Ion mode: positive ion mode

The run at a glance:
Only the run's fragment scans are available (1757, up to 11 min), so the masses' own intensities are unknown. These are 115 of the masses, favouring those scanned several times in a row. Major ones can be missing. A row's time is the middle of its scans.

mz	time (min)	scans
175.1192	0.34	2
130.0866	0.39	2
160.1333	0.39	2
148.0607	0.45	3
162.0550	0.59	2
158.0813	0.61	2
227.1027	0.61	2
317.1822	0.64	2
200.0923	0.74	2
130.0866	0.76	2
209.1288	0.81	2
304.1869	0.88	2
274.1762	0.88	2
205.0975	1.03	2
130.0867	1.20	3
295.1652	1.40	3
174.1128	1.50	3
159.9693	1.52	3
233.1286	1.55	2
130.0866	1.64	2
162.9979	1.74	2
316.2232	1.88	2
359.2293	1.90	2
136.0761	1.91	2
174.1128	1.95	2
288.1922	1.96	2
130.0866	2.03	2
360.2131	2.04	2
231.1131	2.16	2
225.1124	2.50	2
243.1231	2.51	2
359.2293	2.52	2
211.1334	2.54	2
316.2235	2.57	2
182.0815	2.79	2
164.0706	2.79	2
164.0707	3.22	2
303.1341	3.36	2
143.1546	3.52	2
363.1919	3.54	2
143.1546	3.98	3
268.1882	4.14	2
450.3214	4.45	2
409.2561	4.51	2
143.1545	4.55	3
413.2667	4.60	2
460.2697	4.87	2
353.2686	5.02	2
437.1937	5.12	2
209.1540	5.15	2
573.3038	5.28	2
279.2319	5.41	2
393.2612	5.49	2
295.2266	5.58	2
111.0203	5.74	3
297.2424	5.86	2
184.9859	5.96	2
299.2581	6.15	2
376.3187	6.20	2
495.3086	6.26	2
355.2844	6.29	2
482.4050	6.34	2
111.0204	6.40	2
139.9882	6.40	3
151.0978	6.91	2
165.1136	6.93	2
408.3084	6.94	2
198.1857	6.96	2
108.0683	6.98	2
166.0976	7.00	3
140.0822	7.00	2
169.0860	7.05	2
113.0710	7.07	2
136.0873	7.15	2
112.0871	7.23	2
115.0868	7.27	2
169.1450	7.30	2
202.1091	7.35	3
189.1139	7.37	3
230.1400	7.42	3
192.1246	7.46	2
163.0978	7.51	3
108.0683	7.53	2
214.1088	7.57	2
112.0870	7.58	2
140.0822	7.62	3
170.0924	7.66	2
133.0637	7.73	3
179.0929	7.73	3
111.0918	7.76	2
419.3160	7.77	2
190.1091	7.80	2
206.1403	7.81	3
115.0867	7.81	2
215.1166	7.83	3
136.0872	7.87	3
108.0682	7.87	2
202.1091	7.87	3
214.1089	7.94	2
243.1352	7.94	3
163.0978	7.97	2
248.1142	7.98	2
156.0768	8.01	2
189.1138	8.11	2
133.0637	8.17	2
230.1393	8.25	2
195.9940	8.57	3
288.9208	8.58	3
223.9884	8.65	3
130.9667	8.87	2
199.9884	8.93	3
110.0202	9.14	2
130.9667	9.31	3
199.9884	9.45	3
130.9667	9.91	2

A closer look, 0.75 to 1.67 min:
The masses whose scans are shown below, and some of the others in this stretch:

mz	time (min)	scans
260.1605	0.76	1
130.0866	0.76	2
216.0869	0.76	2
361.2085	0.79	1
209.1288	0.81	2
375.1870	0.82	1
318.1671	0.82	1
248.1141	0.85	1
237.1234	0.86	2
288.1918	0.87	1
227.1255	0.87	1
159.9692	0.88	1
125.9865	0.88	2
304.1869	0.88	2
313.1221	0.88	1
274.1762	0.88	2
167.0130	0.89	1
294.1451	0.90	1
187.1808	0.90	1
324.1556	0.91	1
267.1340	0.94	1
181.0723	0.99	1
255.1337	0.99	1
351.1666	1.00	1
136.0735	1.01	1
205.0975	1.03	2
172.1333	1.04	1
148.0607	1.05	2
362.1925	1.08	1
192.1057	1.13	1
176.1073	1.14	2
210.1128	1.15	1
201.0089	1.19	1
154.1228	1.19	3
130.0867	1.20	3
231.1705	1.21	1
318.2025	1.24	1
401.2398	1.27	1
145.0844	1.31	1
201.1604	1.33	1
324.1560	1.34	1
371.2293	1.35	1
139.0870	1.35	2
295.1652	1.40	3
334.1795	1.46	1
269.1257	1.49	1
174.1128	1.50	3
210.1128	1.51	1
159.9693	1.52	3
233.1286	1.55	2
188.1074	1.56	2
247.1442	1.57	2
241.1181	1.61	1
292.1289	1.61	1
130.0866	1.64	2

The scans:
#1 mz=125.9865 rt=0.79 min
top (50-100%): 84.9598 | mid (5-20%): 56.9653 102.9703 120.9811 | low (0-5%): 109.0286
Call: Reads as calcium adduct ion (CaC3H4NO2+). Confidence 0.65.

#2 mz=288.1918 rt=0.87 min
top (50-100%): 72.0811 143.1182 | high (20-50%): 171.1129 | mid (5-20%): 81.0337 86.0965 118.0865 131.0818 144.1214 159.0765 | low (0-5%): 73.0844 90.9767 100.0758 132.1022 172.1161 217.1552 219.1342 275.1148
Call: Tentatively Ala-Val-Val, CC(N)C(=O)NC(C(=O)NC(C(=O)O)C(C)C)C(C)C or a related isomer (C13H25N3O4, [M+H]+). Confidence 0.62.
Fragment ions:
171.1129 = C8H15N2O2+
159.0765 = C6H11N2O3+
143.1182 = C7H15N2O+
131.0818 = C5H11N2O2+
118.0865 = C5H12NO2+
86.0965 = C5H12N+
81.0337 = C5H5O+
72.0811 = C4H10N+

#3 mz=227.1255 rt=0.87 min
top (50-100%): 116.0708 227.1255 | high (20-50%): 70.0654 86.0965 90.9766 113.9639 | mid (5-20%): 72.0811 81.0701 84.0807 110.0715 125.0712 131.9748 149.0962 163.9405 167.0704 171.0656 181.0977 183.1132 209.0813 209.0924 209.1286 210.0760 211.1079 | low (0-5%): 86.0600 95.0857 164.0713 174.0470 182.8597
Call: By mass alone: 110.0715 C5H8N3+, 86.0965 C5H12N+, 84.0807 C5H10N+, 72.0811 C4H10N+, 70.0654 C4H8N+.

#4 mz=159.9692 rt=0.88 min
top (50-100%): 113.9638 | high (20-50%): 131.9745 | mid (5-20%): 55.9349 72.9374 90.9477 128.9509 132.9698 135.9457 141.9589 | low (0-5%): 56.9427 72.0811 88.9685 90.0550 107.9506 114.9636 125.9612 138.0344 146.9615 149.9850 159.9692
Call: Likely inorganic or metal-containing ion. Confidence 0.80.

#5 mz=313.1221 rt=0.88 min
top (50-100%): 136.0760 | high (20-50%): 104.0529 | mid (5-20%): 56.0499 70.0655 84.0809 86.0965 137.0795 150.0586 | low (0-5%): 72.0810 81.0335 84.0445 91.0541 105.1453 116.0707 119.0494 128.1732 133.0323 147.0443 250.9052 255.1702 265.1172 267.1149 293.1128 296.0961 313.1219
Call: Likely Methionyl-tyrosine, CSCCC(N)C(=O)NC(Cc1ccc(O)cc1)C(=O)O or a close isomer (C14H20N2O4S, [M+H]+). Confidence 0.72. Likely class: Carboxylic acids and derivatives.
Fragment ions:
313.1219 = C14H21N2O4S+ precursor
150.0586 = C5H12NO2S+
136.0760 = C8H10NO+
119.0494 = C8H7O+
104.0529 = C4H10NS+
86.0965 = C5H12N+
84.0809 = C5H10N+
72.0810 = C4H10N+
70.0655 = C4H8N+
56.0499 = C3H6N+

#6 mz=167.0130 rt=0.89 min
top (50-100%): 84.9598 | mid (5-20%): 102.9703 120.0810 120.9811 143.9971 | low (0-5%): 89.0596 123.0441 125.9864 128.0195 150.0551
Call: Reads as calcium adduct ion (CaC5H7N2O2+). Confidence 0.86.

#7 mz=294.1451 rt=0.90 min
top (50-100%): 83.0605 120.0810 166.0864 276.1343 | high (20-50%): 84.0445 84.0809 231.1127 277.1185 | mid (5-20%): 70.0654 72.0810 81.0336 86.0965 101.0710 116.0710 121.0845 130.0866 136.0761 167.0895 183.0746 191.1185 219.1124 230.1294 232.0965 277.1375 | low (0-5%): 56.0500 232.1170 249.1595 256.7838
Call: Tentatively Gln-Phe, NC(=O)CCC(N)C(=O)NC(Cc1ccccc1)C(=O)O or a related isomer (C14H19N3O4, [M+H]+). Confidence 0.67. Likely class: Carboxylic acids and derivatives.
Fragment ions:
277.1185 = C14H17N2O4+ loss of NH3
276.1343 = C14H18N3O3+ loss of H2O
232.0965 = C13H14NO3+ loss of CH6N2O
231.1127 = C13H15N2O2+ loss of CH5NO2
230.1294 = C13H16N3O+ loss of CH2O2 + H2O
219.1124 = C12H15N2O2+ loss of C2H5NO2
191.1185 = C11H15N2O+
166.0864 = C9H12NO2+
136.0761 = C8H10NO+
130.0866 = C6H12NO2+
120.0810 = C8H10N+
116.0710 = C5H10NO2+
101.0710 = C4H9N2O+
86.0965 = C5H12N+
84.0809 = C5H10N+
84.0445 = C4H6NO+
83.0605 = C4H7N2+
81.0336 = C5H5O+
72.0810 = C4H10N+
70.0654 = C4H8N+
56.0500 = C3H6N+

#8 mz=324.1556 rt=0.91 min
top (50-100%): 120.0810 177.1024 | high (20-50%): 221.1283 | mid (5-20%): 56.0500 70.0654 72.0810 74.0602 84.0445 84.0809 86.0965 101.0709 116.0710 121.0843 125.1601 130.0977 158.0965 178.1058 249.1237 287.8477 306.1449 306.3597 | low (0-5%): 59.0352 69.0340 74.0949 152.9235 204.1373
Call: Tentatively Gly-Phe-Thr, CC(O)C(NC(=O)C(Cc1ccccc1)NC(=O)CN)C(=O)O or a related isomer (C15H21N3O5, [M+H]+). Confidence 0.57.
Fragment ions:
306.1449 = C15H20N3O4+ loss of H2O
249.1237 = C13H17N2O3+ loss of C2H5NO2
221.1283 = C12H17N2O2+
177.1024 = C10H13N2O+
158.0965 = C11H12N+
130.0977 = C5H12N3O+
120.0810 = C8H10N+
116.0710 = C5H10NO2+
101.0709 = C4H9N2O+
86.0965 = C5H12N+
84.0809 = C5H10N+
84.0445 = C4H6NO+
74.0602 = C3H8NO+
72.0810 = C4H10N+
70.0654 = C4H8N+
69.0340 = C4H5O+
56.0500 = C3H6N+

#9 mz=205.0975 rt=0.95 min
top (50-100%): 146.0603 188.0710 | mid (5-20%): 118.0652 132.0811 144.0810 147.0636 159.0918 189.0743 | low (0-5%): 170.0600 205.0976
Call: [M+H]+ of Tryptophan (C11H12N2O2); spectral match. NC(Cc1c[nH]c2ccccc12)C(=O)O The isomer O=C(O)CNCc1c[nH]c2ccccc12 fits about as well. Compound class: Organoheterocyclic compounds / Indoles and derivatives.
Fragment ions:
205.0976 = C11H13N2O2+ precursor
188.0710 = C11H10NO2+ loss of NH3
170.0600 = C11H8NO+ loss of H2O + NH3
159.0918 = C10H11N2+ loss of CH2O2
146.0603 = C9H8NO+ loss of C2H5NO
144.0810 = C10H10N+ loss of CH3NO2
132.0811 = C9H10N+ loss of C2H3NO2
118.0652 = C8H8N+ loss of C3H5NO2

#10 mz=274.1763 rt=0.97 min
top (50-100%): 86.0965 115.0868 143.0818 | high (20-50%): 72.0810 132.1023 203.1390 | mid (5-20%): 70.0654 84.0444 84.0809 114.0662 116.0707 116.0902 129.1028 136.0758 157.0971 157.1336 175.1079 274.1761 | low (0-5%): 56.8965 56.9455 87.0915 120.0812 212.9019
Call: Likely formula C12H23N3O4 ([M+H]+, ion C12H24N3O4+). Confidence 0.99.
Fragment ions:
274.1761 = C12H24N3O4+ precursor
203.1390 = C9H19N2O3+ loss of C3H5NO
175.1079 = C7H15N2O3+ loss of C5H9NO
157.1336 = C8H17N2O+
157.0971 = C7H13N2O2+
143.0818 = C6H11N2O2+
136.0758 = C8H10NO+
132.1023 = C6H14NO2+
129.1028 = C6H13N2O+
120.0812 = C8H10N+
116.0707 = C5H10NO2+
115.0868 = C5H11N2O+
114.0662 = C4H8N3O+
87.0915 = C4H11N2+
86.0965 = C5H12N+
84.0809 = C5H10N+
84.0444 = C4H6NO+
72.0810 = C4H10N+
70.0654 = C4H8N+

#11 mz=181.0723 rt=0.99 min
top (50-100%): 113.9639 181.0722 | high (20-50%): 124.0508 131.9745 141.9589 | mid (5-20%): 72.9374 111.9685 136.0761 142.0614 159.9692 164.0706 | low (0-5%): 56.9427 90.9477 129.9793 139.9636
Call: Composition C7H9N4O2+; not identified further. Much of the strong signal is not assigned to this ion.

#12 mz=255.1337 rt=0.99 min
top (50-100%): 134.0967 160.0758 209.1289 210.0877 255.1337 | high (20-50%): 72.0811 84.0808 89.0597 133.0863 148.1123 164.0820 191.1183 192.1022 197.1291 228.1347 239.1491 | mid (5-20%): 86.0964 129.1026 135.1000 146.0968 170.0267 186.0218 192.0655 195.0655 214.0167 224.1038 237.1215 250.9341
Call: Tentative composition C12H19N2O4+. Confidence 0.55.
Fragment ions:
255.1337 = C12H19N2O4+ precursor
209.1289 = C11H17N2O2+ loss of CH2O2
197.1291 = C10H17N2O2+ loss of C2H2O2
195.0655 = C10H11O4+ loss of C2H8N2
192.1022 = C11H14NO2+ loss of CH5NO2
192.0655 = C10H10NO3+
191.1183 = C11H15N2O+ loss of CH2O2 + H2O
160.0758 = C10H10NO+
148.1123 = C10H14N+
146.0968 = C10H12N+
134.0967 = C9H12N+
133.0863 = C6H13O3+
129.1026 = C6H13N2O+
89.0597 = C4H9O2+
86.0964 = C5H12N+
84.0808 = C5H10N+
72.0811 = C4H10N+

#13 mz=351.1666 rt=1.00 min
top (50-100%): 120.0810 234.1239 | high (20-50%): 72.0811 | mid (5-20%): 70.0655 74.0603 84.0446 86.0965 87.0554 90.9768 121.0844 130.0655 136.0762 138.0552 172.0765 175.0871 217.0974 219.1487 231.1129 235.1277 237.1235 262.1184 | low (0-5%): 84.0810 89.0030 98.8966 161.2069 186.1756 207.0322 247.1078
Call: Tentatively Asn-Phe-Ala, CC(NC(=O)C(Cc1ccccc1)NC(=O)C(N)CC(N)=O)C(=O)O or a related isomer (C16H22N4O5, [M+H]+). Confidence 0.51.
Candidates for C16H22N4O5 [M+H]+, with the chance of each:
Asn-Phe-Ala, CC(NC(=O)C(Cc1ccccc1)NC(=O)C(N)CC(N)=O)C(=O)O (12%)
none of these (88%)
Fragment ions:
262.1184 = C13H16N3O3+ loss of C3H7NO2
247.1078 = C13H15N2O3+
237.1235 = C12H17N2O3+
234.1239 = C12H16N3O2+
231.1129 = C13H15N2O2+
219.1487 = C13H19N2O+
217.0974 = C12H13N2O2+
175.0871 = C10H11N2O+
172.0765 = C11H10NO+
138.0552 = C7H8NO2+
136.0762 = C8H10NO+
130.0655 = C9H8N+
120.0810 = C8H10N+
87.0554 = C3H7N2O+
86.0965 = C5H12N+
84.0810 = C5H10N+
84.0446 = C4H6NO+
74.0603 = C3H8NO+
72.0811 = C4H10N+
70.0655 = C4H8N+

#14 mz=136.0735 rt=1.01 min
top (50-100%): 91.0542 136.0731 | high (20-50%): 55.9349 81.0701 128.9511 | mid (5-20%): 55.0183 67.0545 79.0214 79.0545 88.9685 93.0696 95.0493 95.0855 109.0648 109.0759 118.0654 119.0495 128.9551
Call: By mass alone: 93.0696 C7H9+, 81.0701 C6H9+, 67.0545 C5H7+, 55.0183 C3H3O+.

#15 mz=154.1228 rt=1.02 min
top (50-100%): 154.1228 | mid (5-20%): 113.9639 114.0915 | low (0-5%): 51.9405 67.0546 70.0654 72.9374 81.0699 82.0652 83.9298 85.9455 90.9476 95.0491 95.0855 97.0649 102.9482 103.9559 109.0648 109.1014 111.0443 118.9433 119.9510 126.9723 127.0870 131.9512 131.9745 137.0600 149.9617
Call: Tentative composition C9H16NO+.

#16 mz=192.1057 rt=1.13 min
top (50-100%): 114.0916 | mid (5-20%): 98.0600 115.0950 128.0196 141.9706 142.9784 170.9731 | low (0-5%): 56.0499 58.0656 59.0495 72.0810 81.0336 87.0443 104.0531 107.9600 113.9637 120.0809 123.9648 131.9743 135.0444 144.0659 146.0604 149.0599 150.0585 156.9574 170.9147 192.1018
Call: By mass alone: 114.0916 C6H12NO+. Tentative formulas, best first: C8H18NO2S+ 0.13.

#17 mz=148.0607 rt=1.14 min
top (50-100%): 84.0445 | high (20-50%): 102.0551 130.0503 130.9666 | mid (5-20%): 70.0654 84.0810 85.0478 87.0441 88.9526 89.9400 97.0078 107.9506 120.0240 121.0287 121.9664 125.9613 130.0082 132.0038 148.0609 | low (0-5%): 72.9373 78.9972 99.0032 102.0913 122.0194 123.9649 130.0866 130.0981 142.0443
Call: glutamic acid, NC(CCC(=O)O)C(=O)O; C5H9NO4, [M+H]+. No standard was run. Confidence 0.92. Likely class: Carboxylic acids and derivatives.
Candidates for C5H9NO4 [M+H]+, with the chance of each:
glutamic acid, NC(CCC(=O)O)C(=O)O (92%)
none of these (8%)
Fragment ions:
148.0609 = C5H10NO4+ precursor
130.0503 = C5H8NO3+ loss of H2O
102.0551 = C4H8NO2+ loss of CH2O2
87.0441 = C4H7O2+ loss of CH3NO2
84.0445 = C4H6NO+ loss of CH2O2 + H2O
70.0654 = C4H8N+ loss of CH2O4

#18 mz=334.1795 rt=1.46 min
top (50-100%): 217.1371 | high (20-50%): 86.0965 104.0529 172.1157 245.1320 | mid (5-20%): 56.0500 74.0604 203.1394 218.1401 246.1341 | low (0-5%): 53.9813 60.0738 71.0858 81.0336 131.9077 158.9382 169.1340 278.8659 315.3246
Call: Tentatively Met-Leu-Ala, CSCCC(N)C(=O)NC(CC(C)C)C(=O)NC(C)C(=O)O or a related isomer (C14H27N3O4S, [M+H]+). Confidence 0.51.
Candidates for C14H27N3O4S [M+H]+, with the chance of each:
Met-Leu-Ala, CSCCC(N)C(=O)NC(CC(C)C)C(=O)NC(C)C(=O)O (13%)
Met-Ile-Ala, CCC(C)C(NC(=O)C(N)CCSC)C(=O)NC(C)C(=O)O (9%)
none of these (78%)
Fragment ions:
245.1320 = C11H21N2O2S+ loss of C3H7NO2
217.1371 = C10H21N2OS+
203.1394 = C9H19N2O3+
172.1157 = C9H18NS+
169.1340 = C9H17N2O+
104.0529 = C4H10NS+
86.0965 = C5H12N+
81.0336 = C5H5O+
74.0604 = C3H8NO+
71.0858 = C5H11+
56.0500 = C3H6N+

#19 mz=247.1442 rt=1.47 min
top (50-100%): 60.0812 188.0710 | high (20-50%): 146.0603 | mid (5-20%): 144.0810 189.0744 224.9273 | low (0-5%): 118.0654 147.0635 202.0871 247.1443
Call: [M+H]+, C14H18N2O2, c1ccc2[nH]cc(CC(C(=O)[O-])[N+](C)(C)C)c2c1, Hypaphorine [level 2] Regioisomers cannot be ruled out by MS2. Compound class: Carboxylic acids and derivatives.
Fragment ions:
247.1443 = C14H19N2O2+ precursor
188.0710 = C11H10NO2+ loss of C3H9N
146.0603 = C9H8NO+
144.0810 = C10H10N+
118.0654 = C8H8N+
60.0812 = C3H10N+ protonated trimethylamine

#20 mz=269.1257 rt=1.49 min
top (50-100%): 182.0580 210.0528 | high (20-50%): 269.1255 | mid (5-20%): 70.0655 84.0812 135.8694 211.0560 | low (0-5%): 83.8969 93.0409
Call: Elutes with scan 19, and together they fit one molecule, C14H18N2O2, as [M+H]+ there and [M+Na]+ here. Likely Hypaphorine, C[N+](C)(C)C(Cc1c[nH]c2ccccc12)C(=O)O (C14H18N2O2, [M+Na]+). Confidence 0.80.
Candidates, with the chance of each:
Hypaphorine, C[N+](C)(C)C(Cc1c[nH]c2ccccc12)C(=O)O as [M+Na]+ (80%)
3-(1H-indol-3-yl)-2-(propylamino)propanoic acid, CCCNC(Cc1c[nH]c2ccccc12)C(=O)O as [M+Na]+ (7%)
none of these (13%)
Fragment ions:
269.1255 = C14H18N2NaO2+ precursor
210.0528 = C11H9NNaO2+ loss of C3H9N
182.0580 = C10H9NNaO+ loss of C4H9NO
84.0812 = C5H10N+
70.0655 = C4H8N+

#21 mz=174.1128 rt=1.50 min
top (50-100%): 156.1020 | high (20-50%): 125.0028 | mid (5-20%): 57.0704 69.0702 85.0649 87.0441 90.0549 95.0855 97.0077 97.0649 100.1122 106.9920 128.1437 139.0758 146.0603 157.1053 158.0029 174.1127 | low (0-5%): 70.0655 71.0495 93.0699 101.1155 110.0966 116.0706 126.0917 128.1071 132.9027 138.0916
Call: Composition C8H16NO3+; not identified further. Confidence 0.95.
Fragment ions:
174.1127 = C8H16NO3+ precursor
156.1020 = C8H14NO2+ loss of H2O
139.0758 = C8H11O2+ loss of H2O + NH3
138.0916 = C8H12NO+ loss of 2 H2O
128.1071 = C7H14NO+ loss of CH2O2
126.0917 = C7H12NO+ loss of CH4O2
116.0706 = C5H10NO2+ loss of C3H6O
100.1122 = C6H14N+ loss of C2H2O3
97.0649 = C6H9O+ loss of C2H7NO2
95.0855 = C7H11+ loss of CH5NO3
90.0549 = C3H8NO2+ loss of C5H8O
87.0441 = C4H7O2+ loss of C4H9NO
85.0649 = C5H9O+ loss of C3H7NO2
70.0655 = C4H8N+
69.0702 = C5H9+
57.0704 = C4H9+

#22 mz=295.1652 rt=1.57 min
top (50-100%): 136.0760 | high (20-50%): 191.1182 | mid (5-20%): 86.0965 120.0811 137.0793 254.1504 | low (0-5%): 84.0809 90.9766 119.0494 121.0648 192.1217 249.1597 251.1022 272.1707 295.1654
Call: Formula C15H22N2O4, ion [M+H]+. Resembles H-Tyr-Leu-OH (CC(C)CC(NC(=O)C(N)Cc1ccc(O)cc1)C(=O)O) but not peak for peak; possibly an isomer. The spectrum does not separate it from H-Tyr-Ile-OH (CCC(C)C(NC(=O)C(N)Cc1ccc(O)cc1)C(=O)O). Class: Organic acids and derivatives / Carboxylic acids and derivatives.
Fragment ions:
295.1654 = C15H23N2O4+ precursor
249.1597 = C14H21N2O2+ loss of CH2O2
136.0760 = C8H10NO+
121.0648 = C8H9O+
120.0811 = C8H10N+
119.0494 = C8H7O+
86.0965 = C5H12N+
84.0809 = C5H10N+

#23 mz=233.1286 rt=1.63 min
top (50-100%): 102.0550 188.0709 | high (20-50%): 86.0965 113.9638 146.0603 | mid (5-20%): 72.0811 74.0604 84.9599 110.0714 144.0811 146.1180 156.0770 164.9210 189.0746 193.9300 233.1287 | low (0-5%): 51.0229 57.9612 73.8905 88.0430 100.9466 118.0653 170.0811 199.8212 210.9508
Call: Tentatively 2-(dimethylamino)-3-(1H-indol-3-yl)propanoic acid, CN(C)C(Cc1c[nH]c2ccccc12)C(=O)O (C13H16N2O2, [M+H]+). Confidence 0.69. Likely class: Indoles and derivatives.
Candidates for C13H16N2O2 [M+H]+, with the chance of each:
2-(dimethylamino)-3-(1H-indol-3-yl)propanoic acid, CN(C)C(Cc1c[nH]c2ccccc12)C(=O)O (69%)
none of these (31%)
Fragment ions:
233.1287 = C13H17N2O2+ precursor
188.0709 = C11H10NO2+ loss of C2H7N
146.0603 = C9H8NO+ loss of C4H9NO
144.0811 = C10H10N+ loss of C3H7NO2
102.0550 = C4H8NO2+
86.0965 = C5H12N+
74.0604 = C3H8NO+
72.0811 = C4H10N+

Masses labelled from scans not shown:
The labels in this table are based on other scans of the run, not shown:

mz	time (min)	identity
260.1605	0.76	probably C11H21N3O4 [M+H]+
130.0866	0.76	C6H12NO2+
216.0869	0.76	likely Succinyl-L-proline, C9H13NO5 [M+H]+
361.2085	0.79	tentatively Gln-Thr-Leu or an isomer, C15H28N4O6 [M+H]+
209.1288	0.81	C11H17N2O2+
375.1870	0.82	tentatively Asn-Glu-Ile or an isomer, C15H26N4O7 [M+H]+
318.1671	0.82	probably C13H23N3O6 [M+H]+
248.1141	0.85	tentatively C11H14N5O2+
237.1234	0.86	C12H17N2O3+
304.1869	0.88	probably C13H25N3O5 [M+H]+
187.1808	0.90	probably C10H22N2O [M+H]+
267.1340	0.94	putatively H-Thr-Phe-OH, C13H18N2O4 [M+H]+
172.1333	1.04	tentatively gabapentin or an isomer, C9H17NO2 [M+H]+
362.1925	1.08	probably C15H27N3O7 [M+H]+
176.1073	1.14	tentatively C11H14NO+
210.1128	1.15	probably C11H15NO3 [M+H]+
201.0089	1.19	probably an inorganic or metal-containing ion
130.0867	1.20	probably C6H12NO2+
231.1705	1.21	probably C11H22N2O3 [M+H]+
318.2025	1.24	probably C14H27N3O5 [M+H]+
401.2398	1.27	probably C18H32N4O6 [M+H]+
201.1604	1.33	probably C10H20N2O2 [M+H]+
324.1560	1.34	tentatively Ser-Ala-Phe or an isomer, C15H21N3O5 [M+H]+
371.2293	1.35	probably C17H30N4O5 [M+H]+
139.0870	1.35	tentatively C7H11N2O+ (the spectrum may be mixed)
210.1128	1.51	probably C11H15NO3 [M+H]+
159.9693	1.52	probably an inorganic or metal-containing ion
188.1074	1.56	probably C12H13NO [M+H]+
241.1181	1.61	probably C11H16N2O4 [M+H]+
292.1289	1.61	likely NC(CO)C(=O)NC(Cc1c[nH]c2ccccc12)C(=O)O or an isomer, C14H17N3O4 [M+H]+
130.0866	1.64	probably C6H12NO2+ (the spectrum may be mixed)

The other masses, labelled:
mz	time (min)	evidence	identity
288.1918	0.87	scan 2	tentatively Ala-Val-Val or an isomer, C13H25N3O4 [M+H]+
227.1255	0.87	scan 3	no label
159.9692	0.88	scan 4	probably an inorganic or metal-containing ion
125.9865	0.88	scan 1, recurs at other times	probably a calcium adduct ion (perhaps background, or a peak's tail)
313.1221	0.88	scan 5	likely Methionyl-tyrosine or an isomer, C14H20N2O4S [M+H]+
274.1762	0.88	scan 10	probably C12H23N3O4 [M+H]+
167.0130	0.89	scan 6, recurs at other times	probably a calcium adduct ion (perhaps background, or a peak's tail)
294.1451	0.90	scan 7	tentatively Gln-Phe or an isomer, C14H19N3O4 [M+H]+
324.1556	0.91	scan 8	tentatively Gly-Phe-Thr or an isomer, C15H21N3O5 [M+H]+
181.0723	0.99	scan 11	probably C7H9N4O2+ (the spectrum may be mixed)
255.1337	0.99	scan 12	tentatively C12H19N2O4+
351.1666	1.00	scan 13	tentatively Asn-Phe-Ala or an isomer, C16H22N4O5 [M+H]+
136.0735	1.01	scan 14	no label
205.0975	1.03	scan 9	putatively Tryptophan or an isomer, C11H12N2O2 [M+H]+
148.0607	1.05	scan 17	glutamic acid, C5H9NO4 [M+H]+
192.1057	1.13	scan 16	no label
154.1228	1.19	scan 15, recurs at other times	tentatively C9H16NO+ (perhaps background, or a peak's tail)
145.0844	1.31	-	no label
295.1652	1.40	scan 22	tentatively H-Tyr-Leu-OH or an isomer, C15H22N2O4 [M+H]+
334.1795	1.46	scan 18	tentatively Met-Leu-Ala or an isomer, C14H27N3O4S [M+H]+
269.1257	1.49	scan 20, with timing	probably [M+Na]+ of the molecule that gives 247.1442 (putatively Hypaphorine)
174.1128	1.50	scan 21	C8H16NO3+
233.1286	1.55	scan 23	tentatively 2-(dimethylamino)-3-(1H-indol-3-yl)propanoic acid, C13H16N2O2 [M+H]+
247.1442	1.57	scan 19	putatively Hypaphorine, C14H18N2O2 [M+H]+

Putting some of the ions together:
- At 1.57 min, 2 masses probably come from one molecule, putatively Hypaphorine (C14H18N2O2): 247.1442 [M+H]+ and 269.1257 [M+Na]+.